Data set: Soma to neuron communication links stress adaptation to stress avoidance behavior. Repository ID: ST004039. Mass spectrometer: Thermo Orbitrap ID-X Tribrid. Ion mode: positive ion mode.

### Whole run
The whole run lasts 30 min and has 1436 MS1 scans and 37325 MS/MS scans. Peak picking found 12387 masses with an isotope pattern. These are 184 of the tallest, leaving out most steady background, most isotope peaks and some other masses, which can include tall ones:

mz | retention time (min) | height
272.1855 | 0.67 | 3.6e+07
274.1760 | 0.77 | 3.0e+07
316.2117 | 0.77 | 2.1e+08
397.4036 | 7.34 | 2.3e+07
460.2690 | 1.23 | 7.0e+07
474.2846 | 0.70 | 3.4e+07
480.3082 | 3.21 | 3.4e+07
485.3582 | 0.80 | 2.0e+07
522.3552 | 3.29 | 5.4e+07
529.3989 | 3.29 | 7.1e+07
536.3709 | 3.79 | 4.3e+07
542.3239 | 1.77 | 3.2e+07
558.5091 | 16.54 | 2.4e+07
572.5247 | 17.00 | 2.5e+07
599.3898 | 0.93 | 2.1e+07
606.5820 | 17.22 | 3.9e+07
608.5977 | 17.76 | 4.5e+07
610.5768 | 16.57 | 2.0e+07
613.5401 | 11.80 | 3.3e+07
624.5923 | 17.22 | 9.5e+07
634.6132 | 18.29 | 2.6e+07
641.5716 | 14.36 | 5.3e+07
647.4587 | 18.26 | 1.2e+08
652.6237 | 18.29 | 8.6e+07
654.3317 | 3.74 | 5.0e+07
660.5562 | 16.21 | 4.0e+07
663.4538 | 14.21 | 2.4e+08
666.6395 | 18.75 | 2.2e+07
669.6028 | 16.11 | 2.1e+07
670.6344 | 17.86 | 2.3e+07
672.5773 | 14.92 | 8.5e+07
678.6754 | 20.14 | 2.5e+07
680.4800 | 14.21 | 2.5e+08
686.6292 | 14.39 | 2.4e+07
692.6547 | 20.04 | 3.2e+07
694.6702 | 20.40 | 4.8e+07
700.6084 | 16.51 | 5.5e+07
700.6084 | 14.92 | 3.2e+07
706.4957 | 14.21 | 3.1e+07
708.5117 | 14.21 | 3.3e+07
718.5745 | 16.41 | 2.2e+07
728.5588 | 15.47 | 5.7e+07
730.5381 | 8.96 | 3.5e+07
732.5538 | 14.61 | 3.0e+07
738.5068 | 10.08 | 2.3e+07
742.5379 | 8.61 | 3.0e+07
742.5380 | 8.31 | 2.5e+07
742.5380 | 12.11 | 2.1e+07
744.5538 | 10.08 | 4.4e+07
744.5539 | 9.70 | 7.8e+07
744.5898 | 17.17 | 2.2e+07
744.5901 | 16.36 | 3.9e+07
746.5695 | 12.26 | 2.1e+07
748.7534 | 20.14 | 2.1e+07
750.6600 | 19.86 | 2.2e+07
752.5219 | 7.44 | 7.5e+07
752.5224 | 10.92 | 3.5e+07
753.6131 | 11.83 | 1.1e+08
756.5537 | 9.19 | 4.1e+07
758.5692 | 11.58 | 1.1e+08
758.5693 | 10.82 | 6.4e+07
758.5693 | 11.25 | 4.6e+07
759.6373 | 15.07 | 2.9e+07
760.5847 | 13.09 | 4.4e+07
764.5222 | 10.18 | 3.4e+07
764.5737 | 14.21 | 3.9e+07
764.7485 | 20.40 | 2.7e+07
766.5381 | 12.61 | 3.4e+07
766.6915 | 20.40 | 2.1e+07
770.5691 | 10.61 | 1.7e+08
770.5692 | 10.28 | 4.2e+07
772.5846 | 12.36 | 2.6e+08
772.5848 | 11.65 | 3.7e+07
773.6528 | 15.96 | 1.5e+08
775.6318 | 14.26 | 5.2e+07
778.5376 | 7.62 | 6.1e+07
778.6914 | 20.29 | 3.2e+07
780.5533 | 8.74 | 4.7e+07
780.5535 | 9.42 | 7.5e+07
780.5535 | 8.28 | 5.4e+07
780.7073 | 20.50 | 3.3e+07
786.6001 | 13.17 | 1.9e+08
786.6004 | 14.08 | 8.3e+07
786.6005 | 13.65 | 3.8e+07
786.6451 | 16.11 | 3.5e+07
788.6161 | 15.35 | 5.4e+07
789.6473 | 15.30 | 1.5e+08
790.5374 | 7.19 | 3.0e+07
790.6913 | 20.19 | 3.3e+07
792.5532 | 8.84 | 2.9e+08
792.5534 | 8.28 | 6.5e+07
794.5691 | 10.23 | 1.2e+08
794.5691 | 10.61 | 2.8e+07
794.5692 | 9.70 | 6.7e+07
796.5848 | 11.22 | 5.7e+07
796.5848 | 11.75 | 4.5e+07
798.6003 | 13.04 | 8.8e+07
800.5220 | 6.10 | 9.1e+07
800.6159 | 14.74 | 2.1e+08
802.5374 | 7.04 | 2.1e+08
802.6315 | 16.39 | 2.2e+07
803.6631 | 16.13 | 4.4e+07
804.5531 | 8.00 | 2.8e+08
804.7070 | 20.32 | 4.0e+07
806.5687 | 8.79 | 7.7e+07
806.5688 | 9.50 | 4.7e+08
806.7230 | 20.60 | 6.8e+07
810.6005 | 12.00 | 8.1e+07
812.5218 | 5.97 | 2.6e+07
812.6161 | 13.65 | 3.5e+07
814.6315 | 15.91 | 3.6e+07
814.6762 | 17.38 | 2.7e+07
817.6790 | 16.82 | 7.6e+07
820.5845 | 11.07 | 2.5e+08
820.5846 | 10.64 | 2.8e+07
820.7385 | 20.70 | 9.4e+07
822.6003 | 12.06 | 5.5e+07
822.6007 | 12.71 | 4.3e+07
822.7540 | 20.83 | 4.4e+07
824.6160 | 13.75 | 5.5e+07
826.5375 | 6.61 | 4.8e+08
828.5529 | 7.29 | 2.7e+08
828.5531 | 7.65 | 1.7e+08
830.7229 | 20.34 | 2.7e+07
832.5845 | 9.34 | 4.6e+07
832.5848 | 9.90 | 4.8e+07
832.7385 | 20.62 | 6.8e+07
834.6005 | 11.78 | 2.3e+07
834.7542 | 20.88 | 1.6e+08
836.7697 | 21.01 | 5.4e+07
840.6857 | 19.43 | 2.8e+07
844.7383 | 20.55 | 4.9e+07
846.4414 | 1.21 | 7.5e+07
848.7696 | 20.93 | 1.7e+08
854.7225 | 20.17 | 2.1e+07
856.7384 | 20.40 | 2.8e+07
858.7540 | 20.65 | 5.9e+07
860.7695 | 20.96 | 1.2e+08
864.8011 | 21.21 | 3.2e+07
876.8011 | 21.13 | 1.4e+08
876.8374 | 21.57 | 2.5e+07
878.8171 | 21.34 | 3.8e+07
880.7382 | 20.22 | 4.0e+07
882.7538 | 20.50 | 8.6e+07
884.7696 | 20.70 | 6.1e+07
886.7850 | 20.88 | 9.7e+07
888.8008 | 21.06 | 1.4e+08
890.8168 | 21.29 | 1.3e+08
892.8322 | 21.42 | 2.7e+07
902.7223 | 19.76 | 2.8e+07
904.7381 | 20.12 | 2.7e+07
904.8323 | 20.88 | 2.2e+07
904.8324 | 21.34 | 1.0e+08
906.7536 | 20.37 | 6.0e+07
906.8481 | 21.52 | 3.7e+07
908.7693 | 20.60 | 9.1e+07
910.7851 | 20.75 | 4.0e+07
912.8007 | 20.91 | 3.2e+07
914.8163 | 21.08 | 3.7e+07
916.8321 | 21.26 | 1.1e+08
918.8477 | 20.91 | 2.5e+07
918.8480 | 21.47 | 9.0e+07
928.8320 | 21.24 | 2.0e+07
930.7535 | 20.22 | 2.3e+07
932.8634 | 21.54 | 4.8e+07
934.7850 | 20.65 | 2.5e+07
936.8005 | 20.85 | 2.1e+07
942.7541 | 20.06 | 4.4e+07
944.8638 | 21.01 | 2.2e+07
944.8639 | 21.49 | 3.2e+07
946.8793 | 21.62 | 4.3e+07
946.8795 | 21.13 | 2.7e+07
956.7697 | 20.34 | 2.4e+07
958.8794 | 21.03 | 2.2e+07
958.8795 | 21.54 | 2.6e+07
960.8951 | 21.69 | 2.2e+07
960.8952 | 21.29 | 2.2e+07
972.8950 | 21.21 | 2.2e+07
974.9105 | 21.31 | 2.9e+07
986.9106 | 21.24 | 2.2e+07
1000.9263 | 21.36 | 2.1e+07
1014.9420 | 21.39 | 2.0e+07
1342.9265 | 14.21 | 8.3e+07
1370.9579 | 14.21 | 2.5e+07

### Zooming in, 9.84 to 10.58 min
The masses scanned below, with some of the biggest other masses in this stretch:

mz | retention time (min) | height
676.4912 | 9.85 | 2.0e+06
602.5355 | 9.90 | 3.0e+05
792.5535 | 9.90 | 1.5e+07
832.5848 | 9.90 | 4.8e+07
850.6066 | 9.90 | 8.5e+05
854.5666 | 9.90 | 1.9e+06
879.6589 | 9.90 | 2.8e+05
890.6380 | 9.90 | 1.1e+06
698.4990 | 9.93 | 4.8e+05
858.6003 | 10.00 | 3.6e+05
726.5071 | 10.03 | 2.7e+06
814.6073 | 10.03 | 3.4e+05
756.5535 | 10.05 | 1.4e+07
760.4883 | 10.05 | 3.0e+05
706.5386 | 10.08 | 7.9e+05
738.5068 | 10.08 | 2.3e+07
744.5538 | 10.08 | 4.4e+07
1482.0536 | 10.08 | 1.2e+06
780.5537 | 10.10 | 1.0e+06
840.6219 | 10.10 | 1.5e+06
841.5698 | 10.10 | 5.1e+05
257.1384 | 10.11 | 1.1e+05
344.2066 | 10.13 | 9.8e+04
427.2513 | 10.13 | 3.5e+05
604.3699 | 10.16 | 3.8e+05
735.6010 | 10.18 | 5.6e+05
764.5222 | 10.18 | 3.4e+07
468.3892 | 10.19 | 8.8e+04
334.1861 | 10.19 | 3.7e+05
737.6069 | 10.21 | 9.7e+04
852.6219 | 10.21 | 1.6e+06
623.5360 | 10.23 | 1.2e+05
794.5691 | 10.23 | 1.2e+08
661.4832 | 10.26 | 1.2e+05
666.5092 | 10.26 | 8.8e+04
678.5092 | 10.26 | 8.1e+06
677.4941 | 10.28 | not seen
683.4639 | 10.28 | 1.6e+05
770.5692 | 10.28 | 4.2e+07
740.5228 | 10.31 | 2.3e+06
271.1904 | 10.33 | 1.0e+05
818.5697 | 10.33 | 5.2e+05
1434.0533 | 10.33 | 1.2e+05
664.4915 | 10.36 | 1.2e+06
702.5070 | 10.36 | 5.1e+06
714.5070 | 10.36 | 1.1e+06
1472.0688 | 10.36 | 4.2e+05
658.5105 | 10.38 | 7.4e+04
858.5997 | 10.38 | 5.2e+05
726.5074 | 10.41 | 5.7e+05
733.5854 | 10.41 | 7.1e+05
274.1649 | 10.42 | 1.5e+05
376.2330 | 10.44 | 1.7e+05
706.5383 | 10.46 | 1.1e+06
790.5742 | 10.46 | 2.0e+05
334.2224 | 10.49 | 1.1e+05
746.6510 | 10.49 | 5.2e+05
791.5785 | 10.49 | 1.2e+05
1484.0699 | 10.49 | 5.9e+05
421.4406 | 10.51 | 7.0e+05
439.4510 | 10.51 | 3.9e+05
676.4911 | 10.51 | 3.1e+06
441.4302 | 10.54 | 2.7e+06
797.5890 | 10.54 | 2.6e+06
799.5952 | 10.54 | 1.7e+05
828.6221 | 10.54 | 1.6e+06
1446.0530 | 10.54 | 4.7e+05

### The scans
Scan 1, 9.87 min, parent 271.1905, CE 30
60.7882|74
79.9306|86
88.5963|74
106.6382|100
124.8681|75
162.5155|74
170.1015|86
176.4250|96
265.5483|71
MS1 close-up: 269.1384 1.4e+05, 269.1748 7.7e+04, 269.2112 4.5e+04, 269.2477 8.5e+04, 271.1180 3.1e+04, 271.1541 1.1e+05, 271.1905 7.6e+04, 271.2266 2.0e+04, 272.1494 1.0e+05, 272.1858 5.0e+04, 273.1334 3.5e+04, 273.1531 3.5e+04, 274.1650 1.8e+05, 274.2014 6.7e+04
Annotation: Best ion formula, uncertain: C15H27O4+. This ion alone may not settle the call. Much of the strong signal is not assigned to this ion. The spectrum may be mixed.

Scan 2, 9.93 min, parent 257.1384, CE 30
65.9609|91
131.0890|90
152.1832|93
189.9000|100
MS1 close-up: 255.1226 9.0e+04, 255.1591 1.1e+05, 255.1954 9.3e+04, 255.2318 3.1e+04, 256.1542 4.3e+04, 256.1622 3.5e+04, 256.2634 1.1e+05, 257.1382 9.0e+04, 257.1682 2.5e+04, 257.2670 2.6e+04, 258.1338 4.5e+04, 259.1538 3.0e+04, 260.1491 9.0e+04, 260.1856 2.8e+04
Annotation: Best ion formula, uncertain: C13H21O5+. This ion alone may not settle the call.

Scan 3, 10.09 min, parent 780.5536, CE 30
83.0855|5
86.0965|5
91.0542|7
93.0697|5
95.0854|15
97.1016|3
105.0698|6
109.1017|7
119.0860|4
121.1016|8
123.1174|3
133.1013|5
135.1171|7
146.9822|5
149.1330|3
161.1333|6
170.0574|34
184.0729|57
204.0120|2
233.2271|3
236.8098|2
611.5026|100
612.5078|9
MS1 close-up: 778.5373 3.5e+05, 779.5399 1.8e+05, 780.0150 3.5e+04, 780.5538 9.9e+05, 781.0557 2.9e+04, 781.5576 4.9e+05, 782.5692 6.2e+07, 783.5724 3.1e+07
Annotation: Lipid PC 36:5 (C44H78NO8P, [M+H]+); chains and positions are not fixed.
Peak formulas, by exact mass: 83.0855 C6H11+; 86.0965 C5H12N+; 91.0542 C7H7+; 93.0697 C7H9+; 95.0854 C7H11+; 105.0698 C8H9+; 109.1017 C8H13+; 119.0860 C9H11+; 121.1016 C9H13+; 133.1013 C10H13+; 135.1171 C10H15+; 170.0574 C4H13NO4P+; 184.0729 C5H15NO4P+; 611.5026 C40H67O4+

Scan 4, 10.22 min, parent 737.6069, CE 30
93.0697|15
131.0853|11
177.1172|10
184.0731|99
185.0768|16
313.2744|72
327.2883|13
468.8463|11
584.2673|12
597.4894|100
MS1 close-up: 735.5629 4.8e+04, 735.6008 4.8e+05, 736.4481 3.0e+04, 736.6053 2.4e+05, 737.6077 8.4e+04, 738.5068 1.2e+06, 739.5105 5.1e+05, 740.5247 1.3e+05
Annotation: Best ion formula, uncertain: C40H84N2O7P+. The selected precursor is its M+2 isotope peak.

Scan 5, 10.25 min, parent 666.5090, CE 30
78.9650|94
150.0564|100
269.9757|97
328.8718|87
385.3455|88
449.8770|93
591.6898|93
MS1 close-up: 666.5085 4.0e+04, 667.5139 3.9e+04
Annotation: Reads as inorganic or metal-containing ion.

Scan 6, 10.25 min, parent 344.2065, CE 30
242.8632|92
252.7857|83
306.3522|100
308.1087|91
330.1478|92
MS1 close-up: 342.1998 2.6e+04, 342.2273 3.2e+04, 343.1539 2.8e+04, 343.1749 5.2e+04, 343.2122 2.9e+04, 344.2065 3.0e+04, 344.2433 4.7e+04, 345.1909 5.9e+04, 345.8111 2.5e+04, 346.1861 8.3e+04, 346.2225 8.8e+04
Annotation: Best ion formula, uncertain: C17H30NO6+. This ion alone may not settle the call. Much of the strong signal is not assigned to this ion. The spectrum may be mixed.

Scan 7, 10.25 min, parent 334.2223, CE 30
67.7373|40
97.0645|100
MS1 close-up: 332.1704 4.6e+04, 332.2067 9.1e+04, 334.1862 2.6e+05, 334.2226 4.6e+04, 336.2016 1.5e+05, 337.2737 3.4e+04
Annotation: Composition C16H32NO6+; not identified further. This scan alone may not settle the call. The spectrum may be mixed.
Peak formulas, by exact mass: 97.0645 C6H9O+

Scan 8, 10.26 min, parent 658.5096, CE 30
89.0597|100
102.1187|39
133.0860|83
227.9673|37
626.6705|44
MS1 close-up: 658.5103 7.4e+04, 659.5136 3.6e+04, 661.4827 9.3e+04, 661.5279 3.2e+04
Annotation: Likely formula C33H68O11 ([M+NH4]+, ion C33H72NO11+).
Peak formulas, by exact mass: 89.0597 C4H9O2+; 133.0860 C6H13O3+
Candidates for C33H68O11 [M+NH4]+, with the chance of each: C13-Alcohol-10-ethoxylate, CCCCCCCCCCCCCOCCOCCOCCOCCOCCOCCOCCOCCOCCOCCO, p=18%; not listed, p=82%

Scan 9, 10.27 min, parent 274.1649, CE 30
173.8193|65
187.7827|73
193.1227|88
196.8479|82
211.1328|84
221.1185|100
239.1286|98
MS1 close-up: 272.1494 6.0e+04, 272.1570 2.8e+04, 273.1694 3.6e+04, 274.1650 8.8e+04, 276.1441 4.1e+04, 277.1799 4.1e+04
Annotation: Composition C13H24NO5+; not identified further. This scan alone may not settle the call.

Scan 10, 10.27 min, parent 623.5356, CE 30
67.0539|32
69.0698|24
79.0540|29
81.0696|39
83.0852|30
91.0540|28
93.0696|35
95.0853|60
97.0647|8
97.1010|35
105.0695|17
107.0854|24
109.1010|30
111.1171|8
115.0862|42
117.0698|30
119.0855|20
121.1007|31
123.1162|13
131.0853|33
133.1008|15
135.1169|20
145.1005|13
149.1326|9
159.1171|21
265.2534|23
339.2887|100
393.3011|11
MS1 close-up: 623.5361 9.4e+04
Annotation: Best ion formula, uncertain: C37H71N2O5+.
Peak formulas, by exact mass: 67.0539 C5H7+; 69.0698 C5H9+; 79.0540 C6H7+; 81.0696 C6H9+; 83.0852 C6H11+; 91.0540 C7H7+; 93.0696 C7H9+; 95.0853 C7H11+; 97.0647 C6H9O+; 97.1010 C7H13+; 105.0695 C8H9+; 107.0854 C8H11+; 109.1010 C8H13+; 111.1171 C8H15+; 115.0862 C5H11N2O+; 117.0698 C9H9+; 119.0855 C9H11+; 121.1007 C9H13+; 123.1162 C9H15+; 131.0853 C10H11+; 133.1008 C10H13+; 135.1169 C10H15+; 145.1005 C11H13+; 149.1326 C11H17+; 159.1171 C12H15+; 339.2887 C21H39O3+

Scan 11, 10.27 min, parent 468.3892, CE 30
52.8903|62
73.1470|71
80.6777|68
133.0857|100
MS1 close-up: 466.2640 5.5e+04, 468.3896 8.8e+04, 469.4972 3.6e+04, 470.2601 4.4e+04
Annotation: Composition C24H54NO7+; not identified further. This scan alone may not settle the call. Much of the strong signal is not assigned to this ion.

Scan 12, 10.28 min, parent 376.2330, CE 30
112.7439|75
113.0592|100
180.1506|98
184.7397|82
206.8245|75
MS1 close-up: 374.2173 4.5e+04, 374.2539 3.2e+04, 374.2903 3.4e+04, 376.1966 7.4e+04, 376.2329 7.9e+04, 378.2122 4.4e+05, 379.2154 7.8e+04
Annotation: Best ion formula, uncertain: C18H34NO7+. This scan alone may not settle the call. Much of the strong signal is not assigned to this ion.

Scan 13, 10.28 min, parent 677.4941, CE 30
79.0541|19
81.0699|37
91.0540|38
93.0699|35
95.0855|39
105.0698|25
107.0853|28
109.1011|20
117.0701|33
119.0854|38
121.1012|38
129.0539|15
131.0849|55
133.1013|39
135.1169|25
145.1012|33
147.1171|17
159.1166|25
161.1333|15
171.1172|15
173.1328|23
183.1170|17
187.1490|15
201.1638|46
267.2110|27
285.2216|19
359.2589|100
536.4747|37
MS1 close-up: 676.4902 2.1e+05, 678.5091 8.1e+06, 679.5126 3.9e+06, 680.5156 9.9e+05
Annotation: Precursor loses C2H8NO4P to 536.4747. Low-mass fragments fit 159.1166 C12H15+, 145.1012 C11H13+, 135.1169 C10H15+, 133.1013 C10H13+, 131.0849 C10H11+, 121.1012 C9H13+, 119.0854 C9H11+, 117.0701 C9H9+, 109.1011 C8H13+, 107.0853 C8H11+, 105.0698 C8H9+, 95.0855 C7H11+, 93.0699 C7H9+, 91.0540 C7H7+, 81.0699 C6H9+, 79.0541 C6H7+. Often a marker: 91.0540 (benzyl or tropylium); isomers are possible. Formula: undetermined. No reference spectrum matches.

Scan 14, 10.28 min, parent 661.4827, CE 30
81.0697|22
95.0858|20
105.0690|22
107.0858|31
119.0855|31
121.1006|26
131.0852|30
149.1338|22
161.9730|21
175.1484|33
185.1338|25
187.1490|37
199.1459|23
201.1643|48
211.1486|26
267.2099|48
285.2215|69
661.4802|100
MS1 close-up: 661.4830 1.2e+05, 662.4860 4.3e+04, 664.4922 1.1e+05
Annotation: Best ion formula, uncertain: C43H65O5+. This ion alone may not settle the call.
Peak formulas, by exact mass: 81.0697 C6H9+; 95.0858 C7H11+; 105.0690 C8H9+; 107.0858 C8H11+; 119.0855 C9H11+; 121.1006 C9H13+; 131.0852 C10H11+; 175.1484 C13H19+; 201.1643 C15H21+; 211.1486 C16H19+; 267.2099 C20H27+; 285.2215 C20H29O+; 661.4802 C43H65O5+ (precursor)

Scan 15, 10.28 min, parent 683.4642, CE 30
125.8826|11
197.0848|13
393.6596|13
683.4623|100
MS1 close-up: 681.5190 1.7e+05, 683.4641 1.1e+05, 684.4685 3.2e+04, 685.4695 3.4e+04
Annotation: Elutes with scan 14, and the two masses fit one molecule, C43H64O5, as [M+H]+ there and [M+Na]+ here. The ion is then C43H64NaO5+.

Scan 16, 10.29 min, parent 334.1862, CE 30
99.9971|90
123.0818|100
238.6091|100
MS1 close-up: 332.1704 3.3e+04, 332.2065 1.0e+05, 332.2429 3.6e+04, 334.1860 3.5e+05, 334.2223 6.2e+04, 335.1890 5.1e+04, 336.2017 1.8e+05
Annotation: Best ion formula, uncertain: C15H28NO7+. This scan alone may not settle the call. Much of the strong signal is not assigned to this ion.

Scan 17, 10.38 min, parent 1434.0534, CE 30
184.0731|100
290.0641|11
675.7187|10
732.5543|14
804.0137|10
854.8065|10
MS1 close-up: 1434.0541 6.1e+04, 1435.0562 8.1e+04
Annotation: A weak lead: PC 30:0, C38H76NO8P, [2M+Na]+. This ion alone may not settle the call.

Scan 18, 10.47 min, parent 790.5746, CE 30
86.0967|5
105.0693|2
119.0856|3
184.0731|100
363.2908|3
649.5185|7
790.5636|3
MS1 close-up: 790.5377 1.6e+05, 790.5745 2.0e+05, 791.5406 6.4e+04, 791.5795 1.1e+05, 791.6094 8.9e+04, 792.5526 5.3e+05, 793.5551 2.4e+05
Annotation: [M+H]+ of PC O-38:7, C46H80NO7P (rule-based lipid annotation).
Peak formulas, by exact mass: 86.0967 C5H12N+; 184.0731 C5H15NO4P+; 649.5185 C43H69O4+; 790.5636 C46H81NO7P+ (precursor)

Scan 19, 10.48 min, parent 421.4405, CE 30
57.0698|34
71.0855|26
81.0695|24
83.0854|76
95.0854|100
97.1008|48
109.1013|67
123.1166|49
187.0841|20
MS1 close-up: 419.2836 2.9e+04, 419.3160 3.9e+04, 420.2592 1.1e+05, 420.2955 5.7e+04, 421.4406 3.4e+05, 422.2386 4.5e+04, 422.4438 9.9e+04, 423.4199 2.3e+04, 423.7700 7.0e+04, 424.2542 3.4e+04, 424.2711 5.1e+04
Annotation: Likely formula C29H56O ([M+H]+, ion C29H57O+).
Peak formulas, by exact mass: 57.0698 C4H9+; 71.0855 C5H11+; 81.0695 C6H9+; 83.0854 C6H11+; 95.0854 C7H11+; 97.1008 C7H13+; 109.1013 C8H13+; 123.1166 C9H15+
Candidates for C29H56O [M+H]+, with the chance of each: nonacosa-20,23-dien-11-ol, CCCCCC=CCC=CCCCCCCCCC(O)CCCCCCCCCC, p=20%; nonacosa-20,23-dien-10-ol, CCCCCC=CCC=CCCCCCCCCCC(O)CCCCCCCCC, p=15%; cyclononacosanone, O=C1CCCCCCCCCCCCCCCCCCCCCCCCCCCC1, p=4%; not listed, p=61%

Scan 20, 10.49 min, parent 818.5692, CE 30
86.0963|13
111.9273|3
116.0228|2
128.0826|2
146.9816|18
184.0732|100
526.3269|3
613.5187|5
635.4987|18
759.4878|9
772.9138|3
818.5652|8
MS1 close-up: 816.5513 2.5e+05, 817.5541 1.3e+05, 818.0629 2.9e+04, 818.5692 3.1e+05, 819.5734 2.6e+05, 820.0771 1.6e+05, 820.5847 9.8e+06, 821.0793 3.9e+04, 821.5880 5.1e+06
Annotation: Composition C45H82NNaO8P+; not identified further. Likely class: Glycerophospholipids.
Peak formulas, by exact mass: 86.0963 C5H12N+; 146.9816 C2H5NaO4P+; 613.5187 C40H69O4+; 818.5652 C45H82NNaO8P+ (precursor)

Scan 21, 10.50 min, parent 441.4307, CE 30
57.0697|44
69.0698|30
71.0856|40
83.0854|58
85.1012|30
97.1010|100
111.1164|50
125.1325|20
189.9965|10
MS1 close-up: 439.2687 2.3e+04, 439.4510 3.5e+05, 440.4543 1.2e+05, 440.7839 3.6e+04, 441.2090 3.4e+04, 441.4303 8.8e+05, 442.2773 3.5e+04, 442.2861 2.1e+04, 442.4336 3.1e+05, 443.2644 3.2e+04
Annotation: Composition C28H57O3+; not identified further.
Peak formulas, by exact mass: 57.0697 C4H9+; 69.0698 C5H9+; 71.0856 C5H11+; 83.0854 C6H11+; 85.1012 C6H13+; 97.1010 C7H13+; 111.1164 C8H15+; 125.1325 C9H17+

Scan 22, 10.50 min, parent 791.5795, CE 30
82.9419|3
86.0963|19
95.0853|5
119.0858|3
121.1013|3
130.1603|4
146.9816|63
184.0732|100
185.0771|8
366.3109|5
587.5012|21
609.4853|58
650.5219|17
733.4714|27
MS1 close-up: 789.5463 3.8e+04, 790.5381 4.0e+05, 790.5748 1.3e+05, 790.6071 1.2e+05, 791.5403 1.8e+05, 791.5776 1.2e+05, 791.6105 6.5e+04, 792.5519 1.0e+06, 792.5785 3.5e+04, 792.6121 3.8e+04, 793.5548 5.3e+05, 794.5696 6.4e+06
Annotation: Likely the lipid PC O-38:7 (C46H80NO7P, [M+H]+). The selected precursor is its M+1 isotope peak. The spectrum may be mixed.

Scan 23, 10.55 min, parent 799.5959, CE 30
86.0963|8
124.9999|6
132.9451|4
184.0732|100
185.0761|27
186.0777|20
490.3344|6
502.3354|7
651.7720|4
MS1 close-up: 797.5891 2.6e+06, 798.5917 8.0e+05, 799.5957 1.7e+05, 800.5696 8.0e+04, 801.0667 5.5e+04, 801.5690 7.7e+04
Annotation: A weak lead: PC 34:2, C42H80NO8P, [M+CH3CN+H]+. This ion alone may not settle the call.
Peak formulas, by exact mass: 86.0963 C5H12N+; 124.9999 C2H6O4P+; 184.0732 C5H15NO4P+

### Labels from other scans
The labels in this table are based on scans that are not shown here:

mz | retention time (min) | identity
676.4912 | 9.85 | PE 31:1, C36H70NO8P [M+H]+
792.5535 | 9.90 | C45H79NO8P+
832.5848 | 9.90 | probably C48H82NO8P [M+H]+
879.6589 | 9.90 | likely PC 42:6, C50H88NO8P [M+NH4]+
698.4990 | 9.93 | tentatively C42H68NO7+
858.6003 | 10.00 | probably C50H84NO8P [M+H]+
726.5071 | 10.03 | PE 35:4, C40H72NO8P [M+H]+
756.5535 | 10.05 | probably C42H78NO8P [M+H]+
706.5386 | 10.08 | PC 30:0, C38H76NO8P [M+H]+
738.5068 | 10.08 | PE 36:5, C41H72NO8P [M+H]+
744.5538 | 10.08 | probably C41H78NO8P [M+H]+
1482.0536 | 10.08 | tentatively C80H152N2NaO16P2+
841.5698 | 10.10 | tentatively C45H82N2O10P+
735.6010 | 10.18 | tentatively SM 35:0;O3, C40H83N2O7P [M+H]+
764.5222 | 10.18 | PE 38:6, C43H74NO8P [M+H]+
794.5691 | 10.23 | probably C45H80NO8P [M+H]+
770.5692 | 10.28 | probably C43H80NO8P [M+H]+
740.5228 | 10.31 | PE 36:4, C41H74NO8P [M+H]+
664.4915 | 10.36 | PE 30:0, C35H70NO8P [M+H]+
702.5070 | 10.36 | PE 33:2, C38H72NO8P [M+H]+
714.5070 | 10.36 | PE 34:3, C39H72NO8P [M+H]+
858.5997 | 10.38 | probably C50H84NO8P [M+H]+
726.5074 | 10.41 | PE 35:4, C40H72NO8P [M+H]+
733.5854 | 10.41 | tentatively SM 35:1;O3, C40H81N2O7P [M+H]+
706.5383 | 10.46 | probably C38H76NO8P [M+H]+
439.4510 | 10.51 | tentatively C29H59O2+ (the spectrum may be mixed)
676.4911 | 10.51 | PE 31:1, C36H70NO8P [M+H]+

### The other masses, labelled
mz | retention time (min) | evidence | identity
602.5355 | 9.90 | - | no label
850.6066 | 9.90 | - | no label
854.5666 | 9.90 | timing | probably [M+Na]+ of the molecule that gives 832.5848 (C48H82NO8P)
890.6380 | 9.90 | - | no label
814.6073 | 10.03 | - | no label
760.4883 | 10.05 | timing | probably [M+Na]+ of the molecule that gives 738.5068 (PE 36:5)
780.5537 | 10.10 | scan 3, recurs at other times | PC 36:5, C44H78NO8P [M+H]+ (perhaps background, or a peak's tail)
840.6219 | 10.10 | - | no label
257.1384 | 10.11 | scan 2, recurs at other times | tentatively C13H21O5+ (perhaps background, or a peak's tail)
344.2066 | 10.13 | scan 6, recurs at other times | tentatively C17H30NO6+ (the spectrum may be mixed) (perhaps background, or a peak's tail)
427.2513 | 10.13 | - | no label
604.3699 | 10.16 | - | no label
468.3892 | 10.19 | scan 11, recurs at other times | probably C24H54NO7+ (the spectrum may be mixed) (perhaps background, or a peak's tail)
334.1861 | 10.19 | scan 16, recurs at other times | tentatively C15H28NO7+ (the spectrum may be mixed) (perhaps background, or a peak's tail)
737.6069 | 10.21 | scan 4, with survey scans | probably an isotope peak of 735.6010
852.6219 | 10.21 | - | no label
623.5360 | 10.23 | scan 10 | tentatively C37H71N2O5+
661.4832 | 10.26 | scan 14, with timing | probably [M+H]+ of the molecule that gives 683.4639 (C43H64O5)
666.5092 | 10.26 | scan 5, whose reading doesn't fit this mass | no label
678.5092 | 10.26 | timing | probably [M+NH4]+ of the molecule that gives 683.4639 (C43H64O5)
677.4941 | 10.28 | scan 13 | no label
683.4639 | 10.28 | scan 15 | probably C43H64NaO5+, which with 661.4832 and 678.5092 fits [M+Na]+ of C43H64O5
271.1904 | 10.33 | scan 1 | tentatively C15H27O4+ (the spectrum may be mixed)
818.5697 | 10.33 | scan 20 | C45H82NNaO8P+
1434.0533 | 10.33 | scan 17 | tentatively PC 30:0, C38H76NO8P [2M+Na]+
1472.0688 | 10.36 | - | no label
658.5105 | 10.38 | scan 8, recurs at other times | probably C33H68O11 [M+NH4]+ (perhaps background, or a peak's tail)
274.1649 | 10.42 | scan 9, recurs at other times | probably C13H24NO5+ (perhaps background, or a peak's tail)
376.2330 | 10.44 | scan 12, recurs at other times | tentatively C18H34NO7+ (the spectrum may be mixed) (perhaps background, or a peak's tail)
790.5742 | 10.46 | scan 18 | PC O-38:7, C46H80NO7P [M+H]+
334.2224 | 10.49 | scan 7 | probably C16H32NO6+ (the spectrum may be mixed)
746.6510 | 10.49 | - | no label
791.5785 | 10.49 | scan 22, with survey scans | probably an isotope peak of 790.5742
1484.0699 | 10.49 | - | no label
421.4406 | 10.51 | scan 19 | probably C29H56O [M+H]+
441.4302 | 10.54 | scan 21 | C28H57O3+
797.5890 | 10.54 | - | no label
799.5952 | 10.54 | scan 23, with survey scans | probably an isotope peak of 797.5890, and not the ion that its scan alone suggests
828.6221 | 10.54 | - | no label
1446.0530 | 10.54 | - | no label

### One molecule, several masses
- At 9.90 min, 2 masses probably come from one molecule, C48H82NO8P: 832.5848 [M+H]+ and 854.5666 [M+Na]+.
- At 10.08 min, 2 masses probably come from one molecule, PE 36:5 (C41H72NO8P): 738.5068 [M+H]+ and 760.4883 [M+Na]+.
- At 10.28 min, 3 masses probably come from one molecule, C43H64O5: 683.4639 [M+Na]+, 661.4832 [M+H]+ and 678.5092 [M+NH4]+.